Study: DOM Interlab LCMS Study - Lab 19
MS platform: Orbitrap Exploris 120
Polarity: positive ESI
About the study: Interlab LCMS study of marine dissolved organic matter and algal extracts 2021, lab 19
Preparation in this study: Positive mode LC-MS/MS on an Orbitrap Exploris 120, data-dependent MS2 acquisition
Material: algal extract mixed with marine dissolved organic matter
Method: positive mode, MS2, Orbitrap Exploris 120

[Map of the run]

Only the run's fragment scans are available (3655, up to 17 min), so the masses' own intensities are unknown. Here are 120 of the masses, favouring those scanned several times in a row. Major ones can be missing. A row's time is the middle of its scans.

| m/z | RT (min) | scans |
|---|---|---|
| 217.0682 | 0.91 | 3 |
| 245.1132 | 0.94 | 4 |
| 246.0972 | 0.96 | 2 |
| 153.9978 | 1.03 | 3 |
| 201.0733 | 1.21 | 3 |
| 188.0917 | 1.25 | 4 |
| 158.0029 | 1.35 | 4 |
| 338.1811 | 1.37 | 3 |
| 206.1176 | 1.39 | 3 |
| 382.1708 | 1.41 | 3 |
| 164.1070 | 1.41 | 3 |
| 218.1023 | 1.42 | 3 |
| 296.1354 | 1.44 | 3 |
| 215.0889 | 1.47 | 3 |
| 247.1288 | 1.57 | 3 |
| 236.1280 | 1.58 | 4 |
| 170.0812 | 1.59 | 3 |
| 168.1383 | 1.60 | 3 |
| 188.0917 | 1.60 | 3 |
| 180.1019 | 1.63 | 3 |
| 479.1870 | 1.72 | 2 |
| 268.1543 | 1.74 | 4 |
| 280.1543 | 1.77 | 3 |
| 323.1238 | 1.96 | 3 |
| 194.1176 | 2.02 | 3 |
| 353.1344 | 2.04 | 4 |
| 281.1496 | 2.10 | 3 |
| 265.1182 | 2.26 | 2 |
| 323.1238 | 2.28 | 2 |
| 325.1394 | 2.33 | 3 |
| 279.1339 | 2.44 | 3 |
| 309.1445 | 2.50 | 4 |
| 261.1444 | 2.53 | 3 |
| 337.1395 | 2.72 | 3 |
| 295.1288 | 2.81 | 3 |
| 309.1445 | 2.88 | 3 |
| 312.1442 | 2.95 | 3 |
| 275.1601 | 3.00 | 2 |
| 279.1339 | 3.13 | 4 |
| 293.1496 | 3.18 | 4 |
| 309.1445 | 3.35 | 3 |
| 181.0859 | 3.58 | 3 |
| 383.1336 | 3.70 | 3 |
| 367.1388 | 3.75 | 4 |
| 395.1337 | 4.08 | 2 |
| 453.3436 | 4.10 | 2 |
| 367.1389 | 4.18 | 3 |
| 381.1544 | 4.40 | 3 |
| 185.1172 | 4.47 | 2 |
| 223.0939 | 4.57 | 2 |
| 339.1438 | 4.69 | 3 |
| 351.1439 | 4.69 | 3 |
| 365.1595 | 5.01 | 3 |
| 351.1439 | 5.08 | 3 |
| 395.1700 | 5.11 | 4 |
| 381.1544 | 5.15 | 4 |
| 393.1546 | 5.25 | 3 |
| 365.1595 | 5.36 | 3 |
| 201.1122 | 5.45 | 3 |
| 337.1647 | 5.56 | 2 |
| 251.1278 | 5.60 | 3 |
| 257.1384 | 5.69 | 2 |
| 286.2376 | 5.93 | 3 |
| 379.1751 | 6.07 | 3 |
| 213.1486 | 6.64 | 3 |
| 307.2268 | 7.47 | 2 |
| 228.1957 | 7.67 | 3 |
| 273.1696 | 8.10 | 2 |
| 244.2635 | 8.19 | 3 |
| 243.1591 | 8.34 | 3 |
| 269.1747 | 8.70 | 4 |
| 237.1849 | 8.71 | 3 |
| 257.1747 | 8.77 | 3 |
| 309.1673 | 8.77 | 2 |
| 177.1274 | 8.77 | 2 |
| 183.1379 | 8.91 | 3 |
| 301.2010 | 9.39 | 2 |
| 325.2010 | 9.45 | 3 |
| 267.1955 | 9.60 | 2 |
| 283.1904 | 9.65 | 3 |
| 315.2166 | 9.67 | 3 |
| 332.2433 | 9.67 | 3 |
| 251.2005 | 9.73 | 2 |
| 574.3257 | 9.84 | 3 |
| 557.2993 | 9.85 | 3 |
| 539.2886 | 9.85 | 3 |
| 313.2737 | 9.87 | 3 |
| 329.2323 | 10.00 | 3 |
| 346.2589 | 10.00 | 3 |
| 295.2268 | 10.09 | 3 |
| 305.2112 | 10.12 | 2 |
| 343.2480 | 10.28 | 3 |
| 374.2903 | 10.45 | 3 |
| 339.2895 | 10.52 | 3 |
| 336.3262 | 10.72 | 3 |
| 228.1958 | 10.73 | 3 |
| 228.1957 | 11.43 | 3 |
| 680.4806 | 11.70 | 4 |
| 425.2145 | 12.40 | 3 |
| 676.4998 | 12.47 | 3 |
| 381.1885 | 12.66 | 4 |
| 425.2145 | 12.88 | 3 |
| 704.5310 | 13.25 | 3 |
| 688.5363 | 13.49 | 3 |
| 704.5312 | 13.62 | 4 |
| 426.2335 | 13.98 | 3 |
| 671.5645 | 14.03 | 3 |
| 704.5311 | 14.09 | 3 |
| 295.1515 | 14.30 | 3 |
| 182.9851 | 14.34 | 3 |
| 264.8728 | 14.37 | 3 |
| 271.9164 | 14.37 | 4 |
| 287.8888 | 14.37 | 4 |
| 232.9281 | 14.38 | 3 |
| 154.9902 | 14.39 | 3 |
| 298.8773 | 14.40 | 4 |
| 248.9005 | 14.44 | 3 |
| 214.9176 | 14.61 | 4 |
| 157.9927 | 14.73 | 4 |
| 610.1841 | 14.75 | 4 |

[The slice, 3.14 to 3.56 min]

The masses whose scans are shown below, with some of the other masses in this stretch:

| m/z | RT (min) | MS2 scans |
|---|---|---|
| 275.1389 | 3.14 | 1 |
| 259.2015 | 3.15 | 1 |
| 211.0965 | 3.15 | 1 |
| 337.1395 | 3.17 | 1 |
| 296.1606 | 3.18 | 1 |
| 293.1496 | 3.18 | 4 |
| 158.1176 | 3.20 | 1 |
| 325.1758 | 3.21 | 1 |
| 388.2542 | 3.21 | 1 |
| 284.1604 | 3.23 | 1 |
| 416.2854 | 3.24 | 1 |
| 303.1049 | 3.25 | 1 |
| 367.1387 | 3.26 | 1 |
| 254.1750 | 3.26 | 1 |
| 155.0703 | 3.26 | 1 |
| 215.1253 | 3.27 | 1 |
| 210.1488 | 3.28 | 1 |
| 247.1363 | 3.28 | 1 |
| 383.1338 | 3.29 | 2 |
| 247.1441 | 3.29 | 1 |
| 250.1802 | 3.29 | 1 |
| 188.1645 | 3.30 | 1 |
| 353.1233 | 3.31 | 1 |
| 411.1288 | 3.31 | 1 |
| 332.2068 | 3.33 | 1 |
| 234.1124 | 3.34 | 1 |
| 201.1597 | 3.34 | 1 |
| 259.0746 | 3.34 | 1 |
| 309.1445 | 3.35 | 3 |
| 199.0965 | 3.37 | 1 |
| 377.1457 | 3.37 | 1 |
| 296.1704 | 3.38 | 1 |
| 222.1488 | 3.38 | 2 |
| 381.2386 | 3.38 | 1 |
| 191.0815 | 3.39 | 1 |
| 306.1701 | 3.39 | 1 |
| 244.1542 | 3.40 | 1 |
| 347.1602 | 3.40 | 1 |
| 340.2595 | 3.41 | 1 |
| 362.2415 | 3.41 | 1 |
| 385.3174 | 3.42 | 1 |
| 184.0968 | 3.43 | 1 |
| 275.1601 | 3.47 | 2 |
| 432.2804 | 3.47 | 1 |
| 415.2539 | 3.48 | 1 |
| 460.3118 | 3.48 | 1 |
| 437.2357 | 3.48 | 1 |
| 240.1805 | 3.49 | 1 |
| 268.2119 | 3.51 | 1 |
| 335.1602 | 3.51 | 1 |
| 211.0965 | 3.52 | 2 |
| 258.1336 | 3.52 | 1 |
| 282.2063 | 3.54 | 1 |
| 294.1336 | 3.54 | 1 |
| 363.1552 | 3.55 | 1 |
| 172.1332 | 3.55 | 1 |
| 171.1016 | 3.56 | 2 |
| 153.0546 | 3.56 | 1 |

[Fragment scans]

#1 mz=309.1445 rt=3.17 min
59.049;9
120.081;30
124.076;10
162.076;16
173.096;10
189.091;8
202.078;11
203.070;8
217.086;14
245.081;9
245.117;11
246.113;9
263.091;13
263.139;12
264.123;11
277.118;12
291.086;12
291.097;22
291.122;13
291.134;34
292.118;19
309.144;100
Likely formula C15H20N2O5 ([M+H]+, ion C15H21N2O5+).
Possible structures for C15H20N2O5 [M+H]+ (probability): NC(Cc1ccccc1)C(=O)NC(CCCC(=O)O)C(=O)O (in silico) 0.19; none of these 0.81
Assigned peaks: 309.144 C15H21N2O5+ precursor; 292.118 C15H18NO5+ (NH3 lost); 291.134 C15H19N2O4+ (H2O lost); 277.118 C14H17N2O4+ (CH4O lost); 264.123 C14H18NO4+ (CH3NO lost); 263.139 C14H19N2O3+ (CH2O2 lost); 263.091 C14H15O5+ (CH6N2 lost); 246.113 C14H16NO3+ (CH5NO2 lost); 245.081 C14H13O4+; 217.086 C13H13O3+ (C2H8N2O2 lost); 203.070 C12H11O3+; 189.091 C12H13O2+; 173.096 C12H13O+; 162.076 C6H12NO4+; 124.076 C7H10NO+; 120.081 C8H10N+; 59.049 C3H7O+

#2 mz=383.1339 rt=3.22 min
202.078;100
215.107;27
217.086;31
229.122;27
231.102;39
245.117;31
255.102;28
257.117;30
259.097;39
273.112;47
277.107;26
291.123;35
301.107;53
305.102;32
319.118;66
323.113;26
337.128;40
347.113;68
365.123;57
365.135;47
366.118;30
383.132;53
Likely formula C18H22O9 ([M+H]+, ion C18H23O9+). A better scan would help confirm this.
Assigned peaks: 383.132 C18H23O9+ precursor; 365.123 C18H21O8+ (H2O lost); 347.113 C18H19O7+ (2 H2O lost); 337.128 C17H21O7+ (CH2O2 lost); 323.113 C16H19O7+ (C2H4O2 lost); 319.118 C17H19O6+ (CH2O2 + H2O lost); 305.102 C16H17O6+ (C2H6O3 lost); 301.107 C17H17O5+; 291.123 C16H19O5+ (C2H4O4 lost); 277.107 C15H17O5+; 273.112 C16H17O4+; 259.097 C15H15O4+; 257.117 C16H17O3+; 255.102 C16H15O3+; 245.117 C15H17O3+; 231.102 C14H15O3+; 229.122 C15H17O2+; 217.086 C13H13O3+; 215.107 C14H15O2+

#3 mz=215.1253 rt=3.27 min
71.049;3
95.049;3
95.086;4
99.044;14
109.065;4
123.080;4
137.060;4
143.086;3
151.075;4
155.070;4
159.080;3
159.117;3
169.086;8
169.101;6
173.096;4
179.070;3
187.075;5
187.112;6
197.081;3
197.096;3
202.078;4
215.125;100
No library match. No formula scored well. Fragments with one fitting formula: 169.086 C9H13O3+, 155.070 C8H11O3+.

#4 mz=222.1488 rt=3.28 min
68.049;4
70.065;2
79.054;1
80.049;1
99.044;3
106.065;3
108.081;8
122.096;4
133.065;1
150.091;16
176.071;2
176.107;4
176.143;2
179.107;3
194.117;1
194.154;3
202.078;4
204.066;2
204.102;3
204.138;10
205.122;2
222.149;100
Composition C13H20NO2+; not identified further.
Assigned peaks: 222.149 C13H20NO2+ precursor; 205.122 C13H17O2+ (NH3 lost); 204.138 C13H18NO+ (H2O lost); 194.154 C12H20NO+ (CO lost); 194.117 C11H16NO2+ (C2H4 lost); 179.107 C11H15O2+ (C2H5N lost); 176.143 C12H18N+ (CH2O2 lost); 176.107 C11H14NO+ (C2H6O lost); 150.091 C9H12NO+ (C4H8O lost); 133.065 C9H9O+ (C4H11NO lost); 122.096 C8H12N+; 108.081 C7H10N+; 106.065 C7H8N+; 99.044 C5H7O2+; 80.049 C5H6N+; 79.054 C6H7+; 70.065 C4H8N+; 68.049 C4H6N+

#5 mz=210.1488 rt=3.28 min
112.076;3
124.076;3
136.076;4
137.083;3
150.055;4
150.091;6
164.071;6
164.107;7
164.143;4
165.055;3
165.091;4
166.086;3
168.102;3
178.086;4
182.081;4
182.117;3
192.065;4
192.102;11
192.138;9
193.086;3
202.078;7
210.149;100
Composition C12H20NO2+; not identified further.
Assigned peaks: 210.149 C12H20NO2+ precursor; 192.138 C12H18NO+ (H2O lost); 182.117 C10H16NO2+ (C2H4 lost); 168.102 C9H14NO2+ (C3H6 lost); 166.086 C9H12NO2+ (C3H8 lost); 165.091 C10H13O2+ (C2H7N lost); 164.143 C11H18N+ (CH2O2 lost); 164.107 C10H14NO+ (C2H6O lost); 150.091 C9H12NO+ (C3H8O lost); 137.083 C8H11NO+•; 136.076 C8H10NO+ (C4H10O lost); 124.076 C7H10NO+ (C5H10O lost); 112.076 C6H10NO+ (C6H10O lost)

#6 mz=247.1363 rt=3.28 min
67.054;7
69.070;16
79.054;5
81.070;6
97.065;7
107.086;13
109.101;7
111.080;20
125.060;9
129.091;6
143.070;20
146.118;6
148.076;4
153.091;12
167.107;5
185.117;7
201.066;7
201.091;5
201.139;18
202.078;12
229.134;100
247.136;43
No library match. No formula scored well. Fragments with one fitting formula: 143.070 C7H11O3+, 129.091 C7H13O2+, 111.080 C7H11O+, 109.101 C8H13+, 97.065 C6H9O+, 81.070 C6H9+, 69.070 C5H9+, 67.054 C5H7+.

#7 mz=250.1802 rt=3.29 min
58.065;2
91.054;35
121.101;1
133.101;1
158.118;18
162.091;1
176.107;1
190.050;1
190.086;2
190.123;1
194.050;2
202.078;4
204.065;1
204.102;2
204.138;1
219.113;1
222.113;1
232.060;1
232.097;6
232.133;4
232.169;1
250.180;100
Likely formula C15H24NO2 ([M]+, ion C15H24NO2+).
Possible structures (probability): C[N+](C)(CCCCCC(=O)O)Cc1ccccc1 as [M]+ (in silico) 0.21; 8-(benzylamino)octanoic acid, O=C(O)CCCCCCCNCc1ccccc1 as [M+H]+ 0.03; none of these 0.76
Assigned peaks: 250.180 C15H24NO2+ precursor; 158.118 C8H16NO2+ (C7H8 lost); 91.054 C7H7+; 58.065 C3H8N+

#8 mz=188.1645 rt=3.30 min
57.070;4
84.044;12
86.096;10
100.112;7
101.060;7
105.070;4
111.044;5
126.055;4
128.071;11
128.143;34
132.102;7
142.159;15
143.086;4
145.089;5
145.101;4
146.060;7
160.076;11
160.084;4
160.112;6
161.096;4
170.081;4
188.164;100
Likely formula C10H21NO2 ([M+H]+, ion C10H22NO2+). Likely class: Carboxylic acids and derivatives.
Assigned peaks: 188.164 C10H22NO2+ precursor; 142.159 C9H20N+ (CH2O2 lost); 132.102 C6H14NO2+ (C4H8 lost); 128.143 C8H18N+ (C2H4O2 lost); 101.060 C5H9O2+ (C5H13N lost); 100.112 C6H14N+ (C4H8O2 lost); 86.096 C5H12N+; 84.044 C4H6NO+; 57.070 C4H9+

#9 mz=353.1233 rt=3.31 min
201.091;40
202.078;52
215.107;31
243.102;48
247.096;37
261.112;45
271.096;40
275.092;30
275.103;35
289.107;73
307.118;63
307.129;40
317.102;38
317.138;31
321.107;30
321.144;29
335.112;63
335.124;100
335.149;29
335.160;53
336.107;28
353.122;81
Likely formula C17H20O8 ([M+H]+, ion C17H21O8+).
Assigned peaks: 353.122 C17H21O8+ precursor; 335.112 C17H19O7+ (H2O lost); 317.102 C17H17O6+ (2 H2O lost); 307.118 C16H19O6+ (CH2O2 lost); 289.107 C16H17O5+ (CH2O2 + H2O lost); 275.092 C15H15O5+ (C2H6O3 lost); 271.096 C16H15O4+; 261.112 C15H17O4+ (C2H4O4 lost); 247.096 C14H15O4+; 243.102 C15H15O3+; 215.107 C14H15O2+; 201.091 C13H13O2+

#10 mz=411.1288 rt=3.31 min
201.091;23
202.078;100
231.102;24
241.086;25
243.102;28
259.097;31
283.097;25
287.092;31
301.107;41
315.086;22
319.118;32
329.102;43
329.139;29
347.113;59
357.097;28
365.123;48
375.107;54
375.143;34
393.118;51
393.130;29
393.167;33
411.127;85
Likely formula C19H22O10 ([M+H]+, ion C19H23O10+).
Assigned peaks: 411.127 C19H23O10+ precursor; 393.118 C19H21O9+ (H2O lost); 375.107 C19H19O8+ (2 H2O lost); 365.123 C18H21O8+ (CH2O2 lost); 357.097 C19H17O7+ (3 H2O lost); 347.113 C18H19O7+ (CH2O2 + H2O lost); 329.102 C18H17O6+; 319.118 C17H19O6+ (C2H4O4 lost); 315.086 C17H15O6+; 301.107 C17H17O5+; 287.092 C16H15O5+; 283.097 C17H15O4+; 259.097 C15H15O4+; 243.102 C15H15O3+; 241.086 C15H13O3+; 231.102 C14H15O3+; 201.091 C13H13O2+

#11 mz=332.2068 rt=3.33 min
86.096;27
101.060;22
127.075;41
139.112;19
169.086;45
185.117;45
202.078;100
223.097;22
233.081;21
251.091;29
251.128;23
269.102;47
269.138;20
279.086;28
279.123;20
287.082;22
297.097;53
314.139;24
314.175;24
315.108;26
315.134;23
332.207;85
Likely calcium adduct ion: CaC11H33N4O3Na+.

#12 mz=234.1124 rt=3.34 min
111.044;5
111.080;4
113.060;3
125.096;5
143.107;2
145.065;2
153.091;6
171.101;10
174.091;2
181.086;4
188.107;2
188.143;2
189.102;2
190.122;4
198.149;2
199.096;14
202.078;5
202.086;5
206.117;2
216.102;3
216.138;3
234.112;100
Composition C13H16NO3+; not identified further.
Assigned peaks: 234.112 C13H16NO3+ precursor; 216.102 C13H14NO2+ (H2O lost); 206.117 C12H16NO2+ (CO lost); 190.122 C12H16NO+ (CO2 lost); 188.107 C12H14NO+ (CH2O2 lost); 181.086 C10H13O3+ (C3H3N lost); 174.091 C11H12NO+ (C2H4O2 lost); 153.091 C9H13O2+ (C4H3NO lost); 145.065 C10H9O+ (C3H7NO2 lost); 125.096 C8H13O+; 113.060 C6H9O2+; 111.080 C7H11O+; 111.044 C6H7O2+

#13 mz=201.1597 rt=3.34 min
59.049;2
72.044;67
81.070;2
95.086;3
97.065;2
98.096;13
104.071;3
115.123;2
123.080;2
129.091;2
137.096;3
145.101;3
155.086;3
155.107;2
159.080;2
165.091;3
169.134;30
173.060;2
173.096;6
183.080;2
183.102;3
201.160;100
Likely formula C10H20N2O2 ([M+H]+, ion C10H21N2O2+).
Assigned peaks: 201.160 C10H21N2O2+ precursor; 169.134 C9H17N2O+ (CH4O lost); 104.071 C4H10NO2+ (C6H11N lost); 98.096 C6H12N+; 95.086 C7H11+; 72.044 C3H6NO+

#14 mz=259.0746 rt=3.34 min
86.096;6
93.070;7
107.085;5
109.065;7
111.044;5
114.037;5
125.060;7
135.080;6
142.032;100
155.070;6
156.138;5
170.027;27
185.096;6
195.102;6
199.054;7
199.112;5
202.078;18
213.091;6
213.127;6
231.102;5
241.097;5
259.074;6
Likely formula C10H14N2O4S ([M+H]+, ion C10H15N2O4S+). A better scan would help confirm this.
Assigned peaks: 259.074 C10H15N2O4S+ precursor; 199.054 C8H11N2O2S+ (C2H4O2 lost); 170.027 C7H8NO2S+ (C3H7NO2 lost); 155.070 C8H11O3+; 142.032 C6H8NOS+; 135.080 C9H11O+; 125.060 C7H9O2+; 114.037 C5H8NS+; 111.044 C6H7O2+; 109.065 C7H9O+; 107.085 C8H11+; 93.070 C7H9+; 86.096 C5H12N+

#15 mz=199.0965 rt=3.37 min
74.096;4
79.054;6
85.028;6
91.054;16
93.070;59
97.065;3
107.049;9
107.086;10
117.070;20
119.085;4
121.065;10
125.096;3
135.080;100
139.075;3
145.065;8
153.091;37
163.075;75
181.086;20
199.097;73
Composition C10H15O4+; not identified further.
Assigned peaks: 199.097 C10H15O4+ precursor; 181.086 C10H13O3+ (H2O lost); 163.075 C10H11O2+ (2 H2O lost); 153.091 C9H13O2+ (CH2O2 lost); 145.065 C10H9O+ (3 H2O lost); 135.080 C9H11O+ (CH2O2 + H2O lost); 121.065 C8H9O+ (C2H6O3 lost); 119.085 C9H11+ (CH4O4 lost); 117.070 C9H9+; 107.086 C8H11+ (C2H4O4 lost); 107.049 C7H7O+ (C3H8O3 lost); 93.070 C7H9+; 91.054 C7H7+; 85.028 C4H5O2+; 79.054 C6H7+

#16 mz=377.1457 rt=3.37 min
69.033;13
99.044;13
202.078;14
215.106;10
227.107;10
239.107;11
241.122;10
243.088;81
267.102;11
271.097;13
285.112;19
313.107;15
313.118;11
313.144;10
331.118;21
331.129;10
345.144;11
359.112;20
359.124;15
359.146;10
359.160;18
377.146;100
Tentatively Riboflavin, Cc1cc2nc3c(=O)[nH]c(=O)nc-3n(CC(O)C(O)C(O)CO)c2cc1C (C17H20N4O6, [M+H]+).
Possible structures for C17H20N4O6 [M+H]+ (probability): Riboflavin, Cc1cc2nc3c(=O)[nH]c(=O)nc-3n(CC(O)C(O)C(O)CO)c2cc1C 0.61; Cc1ccc2c(nc3c(=O)[nH]c(=O)nc-3n2CC(O)C(O)C(O)CO)c1C 0.06; none of these 0.33
Assigned peaks: 377.146 C17H21N4O6+ precursor; 359.112 C17H17N3O6+•; 243.088 C12H11N4O2+; 227.107 C15H15O2+; 215.106 C14H15O2+; 99.044 C5H7O2+; 69.033 C4H5O+

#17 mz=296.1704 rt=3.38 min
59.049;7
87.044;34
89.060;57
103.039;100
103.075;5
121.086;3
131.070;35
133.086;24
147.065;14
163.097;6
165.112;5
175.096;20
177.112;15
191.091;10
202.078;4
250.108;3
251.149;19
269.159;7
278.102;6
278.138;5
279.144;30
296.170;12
Tentatively 1,4,7,10,13,16-hexaoxacyclooctadecan-2-one, O=C1COCCOCCOCCOCCOCCO1 (C12H22O7, [M+NH4]+).
Possible structures for C12H22O7 [M+NH4]+ (probability): 1,4,7,10,13,16-hexaoxacyclooctadecan-2-one, O=C1COCCOCCOCCOCCOCCO1 0.66; none of these 0.34
Assigned peaks: 296.170 C12H26NO7+ precursor; 279.144 C12H23O7+ (NH3 lost); 269.159 C11H25O7+ (HCN lost); 251.149 C11H23O6+ (CH3NO lost); 191.091 C8H15O5+; 177.112 C8H17O4+; 175.096 C8H15O4+; 165.112 C7H17O4+; 163.097 C7H15O4+; 147.065 C6H11O4+; 133.086 C6H13O3+; 131.070 C6H11O3+; 103.075 C5H11O2+; 103.039 C4H7O3+; 89.060 C4H9O2+; 87.044 C4H7O2+; 59.049 C3H7O+

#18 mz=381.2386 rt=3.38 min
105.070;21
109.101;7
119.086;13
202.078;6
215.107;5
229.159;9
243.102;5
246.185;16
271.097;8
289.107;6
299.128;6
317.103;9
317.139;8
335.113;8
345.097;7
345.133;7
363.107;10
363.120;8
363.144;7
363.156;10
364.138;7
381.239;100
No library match. No formula scored well. Fragments with one fitting formula: 119.086 C9H11+, 109.101 C8H13+, 105.070 C8H9+.

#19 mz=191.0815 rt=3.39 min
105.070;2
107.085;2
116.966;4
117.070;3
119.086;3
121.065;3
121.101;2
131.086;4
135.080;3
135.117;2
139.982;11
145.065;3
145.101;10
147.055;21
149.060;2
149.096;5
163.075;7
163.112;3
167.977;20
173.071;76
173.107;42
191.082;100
Tentative composition C10H11N2O2+. This spectrum alone may not be enough to confirm it.
Possible structures for C10H10N2O2 [M+H]+ (probability): 2-[(1S)-1-hydroxyethyl]-1H-quinazolin-4-one, CC(O)c1nc(O)c2ccccc2n1 0.09; O=c1[nH]c2cccc3c2n1CCC3O 0.04; 2-hydroxy-2,3-dihydro-1H-pyrazolo[1,2-a]indazol-5-one, O=c1c2ccccc2n2n1CC(O)C2 0.03; none of these 0.84
Assigned peaks: 191.082 C10H11N2O2+ precursor; 173.071 C10H9N2O+ (H2O lost); 147.055 C8H7N2O+ (C2H4O lost)

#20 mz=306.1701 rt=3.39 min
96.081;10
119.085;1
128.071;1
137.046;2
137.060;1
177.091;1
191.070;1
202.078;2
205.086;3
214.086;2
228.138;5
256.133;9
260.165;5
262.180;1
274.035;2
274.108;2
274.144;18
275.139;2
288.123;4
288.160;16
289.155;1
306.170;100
Likely formula C17H23NO4 ([M+H]+, ion C17H24NO4+).
Assigned peaks: 306.170 C17H24NO4+ precursor; 288.160 C17H22NO3+ (H2O lost); 274.144 C16H20NO3+ (CH4O lost); 262.180 C16H24NO2+ (CO2 lost); 260.165 C16H22NO2+ (CH2O2 lost); 256.133 C16H18NO2+; 228.138 C15H18NO+ (C2H6O3 lost); 205.086 C12H13O3+; 191.070 C11H11O3+; 177.091 C11H13O2+; 137.060 C8H9O2+; 128.071 C6H10NO2+; 119.085 C9H11+; 96.081 C6H10N+

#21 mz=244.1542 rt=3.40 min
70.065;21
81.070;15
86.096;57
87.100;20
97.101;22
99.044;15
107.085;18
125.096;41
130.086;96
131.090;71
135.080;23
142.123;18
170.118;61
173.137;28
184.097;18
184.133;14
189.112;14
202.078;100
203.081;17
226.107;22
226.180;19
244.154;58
Tentative composition C12H22NO4+.
Assigned peaks: 244.154 C12H22NO4+ precursor; 189.112 C9H17O4+ (C3H5N lost); 184.133 C10H18NO2+ (C2H4O2 lost); 184.097 C9H14NO3+ (C3H8O lost); 170.118 C9H16NO2+ (C3H6O2 lost); 142.123 C8H16NO+; 135.080 C9H11O+; 130.086 C6H12NO2+; 125.096 C8H13O+; 107.085 C8H11+; 99.044 C5H7O2+; 97.101 C7H13+; 86.096 C5H12N+; 81.070 C6H9+; 70.065 C4H8N+

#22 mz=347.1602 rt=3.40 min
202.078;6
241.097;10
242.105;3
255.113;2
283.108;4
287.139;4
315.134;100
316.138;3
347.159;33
[M+H]+ of C18H22N2O5; a weak lead is COc1cc(-c2nc3c(n2O)C(=O)CC(C)(C)C3)cc(OC)c1OC or something close to it.
Assigned peaks: 347.159 C18H23N2O5+ precursor; 315.134 C17H19N2O4+ (CH4O lost); 241.097 C14H13N2O2+

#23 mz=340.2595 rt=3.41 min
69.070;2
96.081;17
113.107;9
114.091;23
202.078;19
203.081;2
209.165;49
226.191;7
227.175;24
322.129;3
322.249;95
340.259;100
Composition C18H34N3O3+; not identified further. Likely class: Lactams.
Assigned peaks: 340.259 C18H34N3O3+ precursor; 322.249 C18H32N3O2+ (H2O lost); 227.175 C12H23N2O2+; 226.191 C12H24N3O+; 209.165 C12H21N2O+; 114.091 C6H12NO+; 113.107 C6H13N2+; 96.081 C6H10N+

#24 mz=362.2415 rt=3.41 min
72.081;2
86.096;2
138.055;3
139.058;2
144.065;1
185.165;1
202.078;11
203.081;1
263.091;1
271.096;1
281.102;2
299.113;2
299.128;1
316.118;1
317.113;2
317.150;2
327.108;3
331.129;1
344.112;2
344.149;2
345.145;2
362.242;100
Composition C18H33N3NaO3+; not identified further. Another ion of the same compound would help confirm this.

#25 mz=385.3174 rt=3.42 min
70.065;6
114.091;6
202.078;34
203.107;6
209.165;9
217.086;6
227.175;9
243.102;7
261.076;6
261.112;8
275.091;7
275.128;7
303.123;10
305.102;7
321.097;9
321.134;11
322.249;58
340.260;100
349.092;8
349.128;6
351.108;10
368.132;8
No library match. No formula scored well. Neutral losses: C2H7N to 340.260. Fragments with one fitting formula: 114.091 C6H12NO+, 70.065 C4H8N+.

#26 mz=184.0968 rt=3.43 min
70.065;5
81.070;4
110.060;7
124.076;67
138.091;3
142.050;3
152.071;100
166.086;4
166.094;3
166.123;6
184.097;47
Composition C9H14NO3+; not identified further.
Assigned peaks: 184.097 C9H14NO3+ precursor; 152.071 C8H10NO2+ (CH4O lost); 124.076 C7H10NO+ (C2H4O2 lost); 110.060 C6H8NO+ (C3H6O2 lost); 81.070 C6H9+; 70.065 C4H8N+

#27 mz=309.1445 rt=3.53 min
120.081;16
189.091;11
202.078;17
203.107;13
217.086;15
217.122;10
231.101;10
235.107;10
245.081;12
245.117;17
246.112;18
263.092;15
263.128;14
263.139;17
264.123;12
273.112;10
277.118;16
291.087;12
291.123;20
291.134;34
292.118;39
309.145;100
Likely formula C15H20N2O5 ([M+H]+, ion C15H21N2O5+).
Possible structures for C15H20N2O5 [M+H]+ (probability): NC(Cc1ccccc1)C(=O)NC(CCCC(=O)O)C(=O)O (in silico) 0.13; none of these 0.87
Assigned peaks: 309.145 C15H21N2O5+ precursor; 292.118 C15H18NO5+ (NH3 lost); 291.134 C15H19N2O4+ (H2O lost); 277.118 C14H17N2O4+ (CH4O lost); 264.123 C14H18NO4+ (CH3NO lost); 263.139 C14H19N2O3+ (CH2O2 lost); 263.092 C14H15O5+ (CH6N2 lost); 246.112 C14H16NO3+ (CH5NO2 lost); 245.081 C14H13O4+; 235.107 C12H15N2O3+ (C3H6O2 lost); 231.101 C14H15O3+ (CH6N2O2 lost); 217.122 C14H17O2+ (CH4N2O3 lost); 217.086 C13H13O3+ (C2H8N2O2 lost); 203.107 C13H15O2+; 189.091 C12H13O2+; 120.081 C8H10N+

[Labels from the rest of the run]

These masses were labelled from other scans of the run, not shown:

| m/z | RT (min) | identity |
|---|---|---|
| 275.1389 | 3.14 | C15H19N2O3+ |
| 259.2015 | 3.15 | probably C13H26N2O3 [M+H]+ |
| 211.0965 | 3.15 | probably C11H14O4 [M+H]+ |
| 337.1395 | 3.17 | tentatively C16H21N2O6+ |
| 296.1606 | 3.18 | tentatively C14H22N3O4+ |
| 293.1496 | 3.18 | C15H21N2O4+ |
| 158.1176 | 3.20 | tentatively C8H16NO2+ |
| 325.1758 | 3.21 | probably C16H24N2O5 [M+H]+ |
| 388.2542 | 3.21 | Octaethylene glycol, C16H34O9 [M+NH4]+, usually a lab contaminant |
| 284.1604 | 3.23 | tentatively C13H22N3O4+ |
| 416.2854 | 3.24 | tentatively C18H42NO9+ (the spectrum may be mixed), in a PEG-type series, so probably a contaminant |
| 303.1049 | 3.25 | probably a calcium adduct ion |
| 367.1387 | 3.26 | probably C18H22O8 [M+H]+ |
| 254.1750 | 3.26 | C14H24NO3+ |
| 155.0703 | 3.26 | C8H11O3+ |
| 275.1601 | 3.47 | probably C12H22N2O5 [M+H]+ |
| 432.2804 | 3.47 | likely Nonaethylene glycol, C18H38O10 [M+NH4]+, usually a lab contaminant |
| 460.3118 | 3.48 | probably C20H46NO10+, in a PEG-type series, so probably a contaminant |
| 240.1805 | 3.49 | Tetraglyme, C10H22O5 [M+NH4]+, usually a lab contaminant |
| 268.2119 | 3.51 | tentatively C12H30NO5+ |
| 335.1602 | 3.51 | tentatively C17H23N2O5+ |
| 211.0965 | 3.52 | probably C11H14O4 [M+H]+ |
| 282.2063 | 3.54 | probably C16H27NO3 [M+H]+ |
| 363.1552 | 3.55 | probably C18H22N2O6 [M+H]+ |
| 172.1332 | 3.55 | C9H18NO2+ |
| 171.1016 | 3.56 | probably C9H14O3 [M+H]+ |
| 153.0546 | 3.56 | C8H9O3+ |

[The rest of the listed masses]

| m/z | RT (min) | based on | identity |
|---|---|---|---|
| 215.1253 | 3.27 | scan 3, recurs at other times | unlabelled (perhaps background, or a peak's tail) |
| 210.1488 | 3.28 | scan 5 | C12H20NO2+ |
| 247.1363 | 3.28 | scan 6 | unlabelled |
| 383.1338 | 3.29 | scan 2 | probably C18H22O9 [M+H]+ |
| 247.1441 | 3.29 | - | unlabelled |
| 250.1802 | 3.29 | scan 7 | probably C15H24NO2 [M]+ |
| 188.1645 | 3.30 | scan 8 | probably C10H21NO2 [M+H]+ |
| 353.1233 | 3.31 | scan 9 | probably C17H20O8 [M+H]+ |
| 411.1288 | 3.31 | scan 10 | probably C19H22O10 [M+H]+ |
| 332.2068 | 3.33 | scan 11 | probably a calcium adduct ion |
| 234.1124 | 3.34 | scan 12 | C13H16NO3+ |
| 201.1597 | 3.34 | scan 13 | probably C10H20N2O2 [M+H]+ |
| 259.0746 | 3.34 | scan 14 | probably C10H14N2O4S [M+H]+ |
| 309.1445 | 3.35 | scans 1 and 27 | probably C15H20N2O5 [M+H]+ |
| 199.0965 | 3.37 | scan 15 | C10H15O4+ |
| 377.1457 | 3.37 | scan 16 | tentatively Riboflavin, C17H20N4O6 [M+H]+ |
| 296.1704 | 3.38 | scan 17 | tentatively 1,4,7,10,13,16-hexaoxacyclooctadecan-2-one, C12H22O7 [M+NH4]+, usually a lab contaminant |
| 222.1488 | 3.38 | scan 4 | C13H20NO2+ |
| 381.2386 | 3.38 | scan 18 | unlabelled |
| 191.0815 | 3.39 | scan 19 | tentatively C10H11N2O2+ |
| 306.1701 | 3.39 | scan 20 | probably C17H23NO4 [M+H]+ |
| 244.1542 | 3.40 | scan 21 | tentatively C12H22NO4+ |
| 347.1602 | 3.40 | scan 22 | tentatively COc1cc(-c2nc3c(n2O)C(=O)CC(C)(C)C3)cc(OC)c1OC or an isomer, C18H22N2O5 [M+H]+ |
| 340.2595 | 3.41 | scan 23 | C18H34N3O3+ |
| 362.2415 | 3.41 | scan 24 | probably C18H33N3NaO3+ |
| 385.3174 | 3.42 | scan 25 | unlabelled |
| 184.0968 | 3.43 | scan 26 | C9H14NO3+ |
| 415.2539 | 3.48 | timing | probably [M+H]+ of the molecule that gives 432.2804 (likely Nonaethylene glycol), usually a lab contaminant |
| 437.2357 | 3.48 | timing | probably [M+Na]+ of the molecule that gives 432.2804 (likely Nonaethylene glycol), usually a lab contaminant |
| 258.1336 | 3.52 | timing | probably [M+H-NH3]+ of the molecule that gives 275.1601 (C12H22N2O5) |
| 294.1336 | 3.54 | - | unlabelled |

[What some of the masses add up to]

- At 3.47 min, 2 masses probably come from one molecule, C12H22N2O5: 275.1601 [M+H]+ and 258.1336 [M+H-NH3]+.
- At 3.47 min, 3 masses probably come from one molecule, likely Nonaethylene glycol (C18H38O10), usually a lab contaminant: 432.2804 [M+NH4]+, 415.2539 [M+H]+ and 437.2357 [M+Na]+.